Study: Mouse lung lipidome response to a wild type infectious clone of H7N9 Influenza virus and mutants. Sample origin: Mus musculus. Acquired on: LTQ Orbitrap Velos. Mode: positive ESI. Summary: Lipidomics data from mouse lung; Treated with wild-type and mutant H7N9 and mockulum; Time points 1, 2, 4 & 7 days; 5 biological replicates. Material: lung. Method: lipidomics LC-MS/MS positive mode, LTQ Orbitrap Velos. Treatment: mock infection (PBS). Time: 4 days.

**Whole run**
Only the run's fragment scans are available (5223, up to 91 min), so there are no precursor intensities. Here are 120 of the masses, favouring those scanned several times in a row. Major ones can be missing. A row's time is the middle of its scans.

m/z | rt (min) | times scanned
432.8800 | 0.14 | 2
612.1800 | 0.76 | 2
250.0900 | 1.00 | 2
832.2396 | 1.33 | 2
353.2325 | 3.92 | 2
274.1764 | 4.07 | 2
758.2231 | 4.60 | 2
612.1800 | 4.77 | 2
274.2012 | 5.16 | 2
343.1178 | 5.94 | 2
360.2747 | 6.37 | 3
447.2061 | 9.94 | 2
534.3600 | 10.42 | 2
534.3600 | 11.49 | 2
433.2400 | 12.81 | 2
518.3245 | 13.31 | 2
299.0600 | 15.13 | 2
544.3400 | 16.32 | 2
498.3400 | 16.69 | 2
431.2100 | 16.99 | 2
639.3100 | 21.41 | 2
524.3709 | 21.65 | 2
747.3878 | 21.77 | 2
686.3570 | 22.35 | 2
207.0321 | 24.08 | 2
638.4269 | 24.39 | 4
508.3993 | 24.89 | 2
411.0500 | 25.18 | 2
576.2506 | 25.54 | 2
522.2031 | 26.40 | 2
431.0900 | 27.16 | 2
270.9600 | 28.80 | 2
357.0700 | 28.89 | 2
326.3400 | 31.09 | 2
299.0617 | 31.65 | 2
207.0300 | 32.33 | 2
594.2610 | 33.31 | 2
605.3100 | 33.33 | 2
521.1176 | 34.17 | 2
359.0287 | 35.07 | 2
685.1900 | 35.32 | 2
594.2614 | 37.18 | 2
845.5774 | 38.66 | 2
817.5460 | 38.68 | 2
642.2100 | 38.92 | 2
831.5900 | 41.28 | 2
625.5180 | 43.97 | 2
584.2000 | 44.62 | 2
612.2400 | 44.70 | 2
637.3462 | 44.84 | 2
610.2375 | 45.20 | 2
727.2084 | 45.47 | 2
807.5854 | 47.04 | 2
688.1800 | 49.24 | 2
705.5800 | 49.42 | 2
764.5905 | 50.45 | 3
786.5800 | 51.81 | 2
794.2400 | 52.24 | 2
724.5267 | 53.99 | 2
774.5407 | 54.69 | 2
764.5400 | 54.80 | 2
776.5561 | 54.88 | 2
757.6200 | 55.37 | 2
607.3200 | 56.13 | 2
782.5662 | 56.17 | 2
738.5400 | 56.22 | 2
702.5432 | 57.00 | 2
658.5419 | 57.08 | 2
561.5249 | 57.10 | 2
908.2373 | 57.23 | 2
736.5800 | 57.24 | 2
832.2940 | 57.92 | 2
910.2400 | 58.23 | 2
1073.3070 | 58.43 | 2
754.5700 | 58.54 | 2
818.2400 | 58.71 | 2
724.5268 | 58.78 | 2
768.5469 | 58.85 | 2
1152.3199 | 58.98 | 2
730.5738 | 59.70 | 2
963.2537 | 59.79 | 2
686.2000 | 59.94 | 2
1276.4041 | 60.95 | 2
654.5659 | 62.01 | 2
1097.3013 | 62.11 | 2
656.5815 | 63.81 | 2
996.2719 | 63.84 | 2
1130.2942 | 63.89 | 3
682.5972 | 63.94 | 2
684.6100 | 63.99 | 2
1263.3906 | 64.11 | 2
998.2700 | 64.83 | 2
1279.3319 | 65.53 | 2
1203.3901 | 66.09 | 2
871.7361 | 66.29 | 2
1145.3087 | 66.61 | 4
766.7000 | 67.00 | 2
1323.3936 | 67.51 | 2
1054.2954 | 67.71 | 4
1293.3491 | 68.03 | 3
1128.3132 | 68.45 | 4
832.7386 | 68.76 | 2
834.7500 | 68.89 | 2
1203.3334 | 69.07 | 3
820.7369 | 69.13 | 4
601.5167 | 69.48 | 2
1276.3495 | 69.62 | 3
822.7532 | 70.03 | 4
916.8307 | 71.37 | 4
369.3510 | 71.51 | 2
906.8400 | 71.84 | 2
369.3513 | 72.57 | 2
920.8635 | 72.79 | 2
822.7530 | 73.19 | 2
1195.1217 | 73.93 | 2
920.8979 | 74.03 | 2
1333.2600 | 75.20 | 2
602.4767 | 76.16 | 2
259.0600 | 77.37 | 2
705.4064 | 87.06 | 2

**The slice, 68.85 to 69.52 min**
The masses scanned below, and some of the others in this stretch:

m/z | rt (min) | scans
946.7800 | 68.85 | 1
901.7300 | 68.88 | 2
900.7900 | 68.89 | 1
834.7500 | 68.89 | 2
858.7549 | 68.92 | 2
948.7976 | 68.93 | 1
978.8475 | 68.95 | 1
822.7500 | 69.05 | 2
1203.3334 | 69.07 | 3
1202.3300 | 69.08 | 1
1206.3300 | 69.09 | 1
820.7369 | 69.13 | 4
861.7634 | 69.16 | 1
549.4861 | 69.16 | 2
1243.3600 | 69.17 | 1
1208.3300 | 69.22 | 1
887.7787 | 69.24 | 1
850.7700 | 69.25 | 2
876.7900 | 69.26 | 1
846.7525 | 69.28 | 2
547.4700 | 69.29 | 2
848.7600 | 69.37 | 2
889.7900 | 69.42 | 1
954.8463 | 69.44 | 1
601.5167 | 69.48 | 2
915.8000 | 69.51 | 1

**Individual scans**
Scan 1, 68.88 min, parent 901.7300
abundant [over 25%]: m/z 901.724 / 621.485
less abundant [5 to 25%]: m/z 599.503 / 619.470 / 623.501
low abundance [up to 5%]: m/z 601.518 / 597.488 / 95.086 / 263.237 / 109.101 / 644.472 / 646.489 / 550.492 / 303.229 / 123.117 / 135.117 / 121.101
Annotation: Best ion formula, uncertain: C57H98NaO6+.
Peak assignments: 95.086: C7H11+; 109.101: C8H13+; 121.101: C9H13+; 123.117: C9H15+; 135.117: C10H15+; 263.237: C18H31O+; 303.229: C18H32NaO2+; 901.724: C57H98NaO6+ precursor

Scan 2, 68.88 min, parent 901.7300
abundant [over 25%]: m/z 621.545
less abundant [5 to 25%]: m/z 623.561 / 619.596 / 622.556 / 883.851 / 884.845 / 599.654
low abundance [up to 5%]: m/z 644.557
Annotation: Best ion formula, uncertain: C57H98NaO6+.

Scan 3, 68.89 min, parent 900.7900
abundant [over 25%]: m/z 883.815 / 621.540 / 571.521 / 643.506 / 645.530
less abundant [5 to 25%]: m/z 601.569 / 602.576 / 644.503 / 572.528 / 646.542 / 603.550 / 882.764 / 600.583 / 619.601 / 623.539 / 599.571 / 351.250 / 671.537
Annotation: Best ion formula, uncertain: C57H104NO6+. What was isolated is the M+2 isotope of that ion.

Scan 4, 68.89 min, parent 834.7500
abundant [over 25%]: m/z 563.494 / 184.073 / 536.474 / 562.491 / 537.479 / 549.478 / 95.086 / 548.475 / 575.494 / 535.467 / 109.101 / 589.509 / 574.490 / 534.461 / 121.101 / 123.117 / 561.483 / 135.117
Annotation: By mass alone: 135.117 C10H15+, 123.117 C9H15+, 121.101 C9H13+, 109.101 C8H13+, 95.086 C7H11+.

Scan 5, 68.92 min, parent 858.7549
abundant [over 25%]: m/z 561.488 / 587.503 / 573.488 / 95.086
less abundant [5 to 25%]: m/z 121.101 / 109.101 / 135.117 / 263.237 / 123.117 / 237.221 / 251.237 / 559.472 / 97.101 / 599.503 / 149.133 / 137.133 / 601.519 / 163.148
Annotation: Level 3: TG 51:4 | C54H96O6 | [M+NH4]+.
Peak assignments: 95.086: C7H11+; 97.101: C7H13+; 109.101: C8H13+; 121.101: C9H13+; 123.117: C9H15+; 135.117: C10H15+; 137.133: C10H17+; 149.133: C11H17+; 163.148: C12H19+; 237.221: C16H29O+; 251.237: C17H31O+; 263.237: C18H31O+; 559.472: C36H63O4+; 561.488: C36H65O4+; 573.488: C37H65O4+; 587.503: C38H67O4+; 599.503: C39H67O4+; 601.519: C39H69O4+

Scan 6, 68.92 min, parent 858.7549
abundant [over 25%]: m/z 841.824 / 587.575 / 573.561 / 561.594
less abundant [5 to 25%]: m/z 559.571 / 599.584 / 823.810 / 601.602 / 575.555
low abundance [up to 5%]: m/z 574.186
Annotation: Composition C54H100NO6+; not identified further. This scan alone may not settle the call.
Peak assignments: 573.561: C39H73O2+; 587.575: C40H75O2+

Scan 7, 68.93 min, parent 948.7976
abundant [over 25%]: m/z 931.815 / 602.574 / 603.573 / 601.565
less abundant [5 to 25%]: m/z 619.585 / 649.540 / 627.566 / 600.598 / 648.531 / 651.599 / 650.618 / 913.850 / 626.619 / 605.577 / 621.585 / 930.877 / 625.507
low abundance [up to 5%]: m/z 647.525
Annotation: Best ion formula, uncertain: C61H106NO6+.
Peak assignments: 602.574: C36H76NO5+; 603.573: C40H75O3+; 619.585: C44H75O+; 647.525: C40H71O6+; 648.531: C40H72O6+•; 649.540: C40H73O6+

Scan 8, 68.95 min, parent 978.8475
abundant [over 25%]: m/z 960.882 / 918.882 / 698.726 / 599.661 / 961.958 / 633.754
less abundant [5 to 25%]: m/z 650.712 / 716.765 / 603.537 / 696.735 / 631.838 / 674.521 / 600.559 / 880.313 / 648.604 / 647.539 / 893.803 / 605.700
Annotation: Best ion formula, uncertain: C63H112NO6+.

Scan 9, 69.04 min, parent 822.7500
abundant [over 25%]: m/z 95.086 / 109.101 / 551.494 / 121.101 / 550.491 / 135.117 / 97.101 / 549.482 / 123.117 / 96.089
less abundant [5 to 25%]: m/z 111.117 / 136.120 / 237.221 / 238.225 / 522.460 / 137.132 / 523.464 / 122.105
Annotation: Best ion formula, uncertain: C51H100NO6+. This scan alone may not settle the call.
Peak assignments: 95.086: C7H11+; 97.101: C7H13+; 109.101: C8H13+; 111.117: C8H15+; 121.101: C9H13+; 123.117: C9H15+; 135.117: C10H15+; 137.132: C10H17+; 237.221: C16H29O+

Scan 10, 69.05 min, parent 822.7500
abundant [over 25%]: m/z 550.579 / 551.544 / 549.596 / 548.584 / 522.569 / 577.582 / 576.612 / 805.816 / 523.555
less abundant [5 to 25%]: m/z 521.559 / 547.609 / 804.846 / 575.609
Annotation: Composition C51H100NO6+; not identified further. This scan alone may not settle the call.

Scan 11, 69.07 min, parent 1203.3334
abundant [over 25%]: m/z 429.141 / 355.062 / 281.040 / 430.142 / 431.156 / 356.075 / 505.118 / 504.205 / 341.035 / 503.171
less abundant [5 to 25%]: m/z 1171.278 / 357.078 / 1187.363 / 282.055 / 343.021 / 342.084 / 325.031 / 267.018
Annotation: Reads as siloxane background ion. This scan alone may not settle the call.

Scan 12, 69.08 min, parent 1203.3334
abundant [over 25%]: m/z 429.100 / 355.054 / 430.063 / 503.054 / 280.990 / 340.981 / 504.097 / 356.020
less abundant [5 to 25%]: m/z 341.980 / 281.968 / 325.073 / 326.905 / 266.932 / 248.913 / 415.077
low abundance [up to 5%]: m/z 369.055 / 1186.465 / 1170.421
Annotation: Reads as siloxane background ion. This scan alone may not settle the call.

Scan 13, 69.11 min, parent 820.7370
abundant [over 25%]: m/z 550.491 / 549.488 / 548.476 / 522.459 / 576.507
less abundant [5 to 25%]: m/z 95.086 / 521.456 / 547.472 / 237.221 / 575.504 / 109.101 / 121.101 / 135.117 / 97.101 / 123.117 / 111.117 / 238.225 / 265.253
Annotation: Lipid: TG 48:2 (C51H94O6, [M+NH4]+).
Peak assignments: 95.086: C7H11+; 97.101: C7H13+; 109.101: C8H13+; 111.117: C8H15+; 121.101: C9H13+; 123.117: C9H15+; 135.117: C10H15+; 237.221: C16H29O+; 265.253: C18H33O+; 521.456: C33H61O4+; 547.472: C35H63O4+; 549.488: C35H65O4+; 575.504: C37H67O4+

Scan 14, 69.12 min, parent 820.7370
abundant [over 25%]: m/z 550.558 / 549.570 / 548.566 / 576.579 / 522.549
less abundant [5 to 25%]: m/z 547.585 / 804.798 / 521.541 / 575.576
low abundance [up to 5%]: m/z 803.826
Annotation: Composition C51H98NO6+; not identified further. This scan alone may not settle the call.

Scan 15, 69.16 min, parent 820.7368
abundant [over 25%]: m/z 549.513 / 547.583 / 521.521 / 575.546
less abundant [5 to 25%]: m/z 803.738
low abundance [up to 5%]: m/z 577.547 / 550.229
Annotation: Best ion formula, uncertain: C51H98NO6+. This scan alone may not settle the call.
Peak assignments: 547.583: C38H75O+; 803.738: C51H97NO5+•

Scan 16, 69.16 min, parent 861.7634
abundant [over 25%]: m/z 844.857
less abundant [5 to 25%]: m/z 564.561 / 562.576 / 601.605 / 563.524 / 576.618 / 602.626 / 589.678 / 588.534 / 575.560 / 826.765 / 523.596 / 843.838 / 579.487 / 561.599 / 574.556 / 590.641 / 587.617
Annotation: Best ion formula, uncertain: C53H101N2O6+. Another ion of the same compound would help confirm this.

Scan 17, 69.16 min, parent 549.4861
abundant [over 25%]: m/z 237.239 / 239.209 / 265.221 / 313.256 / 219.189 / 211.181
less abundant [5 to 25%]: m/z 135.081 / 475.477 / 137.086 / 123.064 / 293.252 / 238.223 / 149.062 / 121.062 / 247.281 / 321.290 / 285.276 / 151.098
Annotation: Composition C35H65O4+; not identified further. This scan alone may not settle the call.

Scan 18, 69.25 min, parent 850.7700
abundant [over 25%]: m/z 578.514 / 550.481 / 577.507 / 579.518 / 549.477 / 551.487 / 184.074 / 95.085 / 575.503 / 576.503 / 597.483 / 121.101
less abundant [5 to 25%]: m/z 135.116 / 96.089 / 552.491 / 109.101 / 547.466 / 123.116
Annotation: By mass alone: 135.116 C10H15+, 123.116 C9H15+, 121.101 C9H13+, 109.101 C8H13+, 95.085 C7H11+.

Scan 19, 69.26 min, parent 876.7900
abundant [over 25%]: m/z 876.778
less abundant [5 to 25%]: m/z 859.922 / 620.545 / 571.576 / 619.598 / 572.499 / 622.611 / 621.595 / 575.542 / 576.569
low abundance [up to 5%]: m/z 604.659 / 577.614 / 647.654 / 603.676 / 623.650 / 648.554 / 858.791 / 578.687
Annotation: Best ion formula, uncertain: C55H104NO6+. What was isolated is the M+2 isotope of that ion.

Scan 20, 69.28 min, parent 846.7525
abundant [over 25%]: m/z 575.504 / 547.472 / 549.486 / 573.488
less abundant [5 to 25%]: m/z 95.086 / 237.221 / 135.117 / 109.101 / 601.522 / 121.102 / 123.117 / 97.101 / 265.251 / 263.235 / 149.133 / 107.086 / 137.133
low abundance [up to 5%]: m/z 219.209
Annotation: Level 3: TG 50:3 | C53H96O6 | [M+NH4]+.
Peak assignments: 95.086: C7H11+; 97.101: C7H13+; 107.086: C8H11+; 109.101: C8H13+; 121.102: C9H13+; 123.117: C9H15+; 135.117: C10H15+; 137.133: C10H17+; 149.133: C11H17+; 237.221: C16H29O+; 265.251: C18H33O+; 547.472: C35H63O4+; 549.486: C35H65O4+; 573.488: C37H65O4+; 575.504: C37H67O4+; 601.522: C39H69O4+

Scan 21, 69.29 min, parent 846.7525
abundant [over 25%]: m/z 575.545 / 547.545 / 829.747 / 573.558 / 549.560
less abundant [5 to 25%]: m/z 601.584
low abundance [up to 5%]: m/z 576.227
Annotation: Best ion formula, uncertain: C53H100NO6+. This scan alone may not settle the call.

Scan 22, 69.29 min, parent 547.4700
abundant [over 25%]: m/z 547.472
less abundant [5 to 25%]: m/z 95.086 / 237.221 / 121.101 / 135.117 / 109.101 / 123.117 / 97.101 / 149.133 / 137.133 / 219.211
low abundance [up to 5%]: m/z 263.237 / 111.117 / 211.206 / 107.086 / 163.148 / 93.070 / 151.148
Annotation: Composition C35H63O4+; not identified further.
Peak assignments: 93.070: C7H9+; 95.086: C7H11+; 97.101: C7H13+; 107.086: C8H11+; 109.101: C8H13+; 111.117: C8H15+; 121.101: C9H13+; 123.117: C9H15+; 135.117: C10H15+; 137.133: C10H17+; 149.133: C11H17+; 151.148: C11H19+; 163.148: C12H19+; 211.206: C14H27O+; 219.211: C16H27+; 237.221: C16H29O+; 263.237: C18H31O+; 547.472: C35H63O4+ precursor

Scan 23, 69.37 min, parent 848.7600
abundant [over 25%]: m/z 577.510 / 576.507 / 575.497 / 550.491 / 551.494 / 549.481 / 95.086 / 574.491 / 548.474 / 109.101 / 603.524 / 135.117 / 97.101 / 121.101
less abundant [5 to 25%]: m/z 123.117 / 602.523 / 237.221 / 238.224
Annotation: Best ion formula, uncertain: C53H100NO6+. What was isolated is the M+2 isotope of that ion.

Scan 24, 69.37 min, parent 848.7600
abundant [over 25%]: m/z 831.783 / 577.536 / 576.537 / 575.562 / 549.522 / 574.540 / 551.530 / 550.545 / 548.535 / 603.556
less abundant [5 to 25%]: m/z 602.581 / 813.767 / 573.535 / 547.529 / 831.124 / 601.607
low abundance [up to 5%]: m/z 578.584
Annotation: Best ion formula, uncertain: C53H100NO6+. What was isolated is the M+2 isotope of that ion.

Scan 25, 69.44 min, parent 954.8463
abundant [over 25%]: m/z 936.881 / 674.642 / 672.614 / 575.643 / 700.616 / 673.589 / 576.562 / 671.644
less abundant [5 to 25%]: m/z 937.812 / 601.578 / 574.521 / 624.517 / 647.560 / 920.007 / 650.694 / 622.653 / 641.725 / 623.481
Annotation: Composition C61H112NO6+; not identified further.

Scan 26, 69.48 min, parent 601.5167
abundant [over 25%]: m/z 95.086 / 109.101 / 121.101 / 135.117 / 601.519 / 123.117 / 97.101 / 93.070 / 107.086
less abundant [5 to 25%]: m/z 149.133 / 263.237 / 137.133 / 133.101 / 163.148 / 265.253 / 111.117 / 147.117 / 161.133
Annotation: Likely formula C39H70O5 ([M+H-H2O]+, ion C39H69O4+).
Peak assignments: 93.070: C7H9+; 95.086: C7H11+; 97.101: C7H13+; 107.086: C8H11+; 109.101: C8H13+; 111.117: C8H15+; 121.101: C9H13+; 123.117: C9H15+; 133.101: C10H13+; 135.117: C10H15+; 137.133: C10H17+; 147.117: C11H15+; 149.133: C11H17+; 161.133: C12H17+; 163.148: C12H19+; 263.237: C18H31O+; 265.253: C18H33O+; 601.519: C39H69O4+ precursor

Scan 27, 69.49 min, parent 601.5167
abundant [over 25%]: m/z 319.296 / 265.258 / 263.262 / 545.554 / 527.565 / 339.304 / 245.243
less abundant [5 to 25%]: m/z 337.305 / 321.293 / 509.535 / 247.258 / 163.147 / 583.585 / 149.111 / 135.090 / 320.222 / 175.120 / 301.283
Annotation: Best ion formula, uncertain: C39H69O4+. This scan alone may not settle the call. Much of the strong signal is not assigned to this ion.

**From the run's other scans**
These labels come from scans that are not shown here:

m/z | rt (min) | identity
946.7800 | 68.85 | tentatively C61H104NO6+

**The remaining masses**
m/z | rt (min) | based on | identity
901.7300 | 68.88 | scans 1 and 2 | tentatively C57H98NaO6+
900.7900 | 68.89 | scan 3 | perhaps an isotope peak of C57H104NO6+
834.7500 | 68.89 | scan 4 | unlabelled
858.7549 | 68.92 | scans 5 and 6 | TG 51:4, C54H96O6 [M+NH4]+
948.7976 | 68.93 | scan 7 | tentatively C61H106NO6+
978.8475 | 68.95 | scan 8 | tentatively C63H112NO6+
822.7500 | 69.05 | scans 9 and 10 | tentatively C51H100NO6+
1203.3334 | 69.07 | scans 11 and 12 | probably a siloxane background ion
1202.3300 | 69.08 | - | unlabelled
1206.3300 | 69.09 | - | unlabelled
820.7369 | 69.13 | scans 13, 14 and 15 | TG 48:2, C51H94O6 [M+NH4]+
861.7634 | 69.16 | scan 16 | tentatively C53H101N2O6+
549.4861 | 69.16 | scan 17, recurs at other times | probably C35H65O4+ (perhaps background, or a peak's tail)
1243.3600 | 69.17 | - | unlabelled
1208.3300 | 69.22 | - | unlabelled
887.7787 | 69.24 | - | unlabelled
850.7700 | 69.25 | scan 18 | unlabelled
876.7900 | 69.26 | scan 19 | perhaps an isotope peak of C55H104NO6+
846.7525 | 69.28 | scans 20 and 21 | TG 50:3, C53H96O6 [M+NH4]+
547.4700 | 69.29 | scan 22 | C35H63O4+
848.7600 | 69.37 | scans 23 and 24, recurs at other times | perhaps an isotope peak of C53H100NO6+ (perhaps background, or a peak's tail)
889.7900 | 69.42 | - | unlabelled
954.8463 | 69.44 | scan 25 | probably C61H112NO6+
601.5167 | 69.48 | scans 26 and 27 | probably C39H70O5 [M+H-H2O]+
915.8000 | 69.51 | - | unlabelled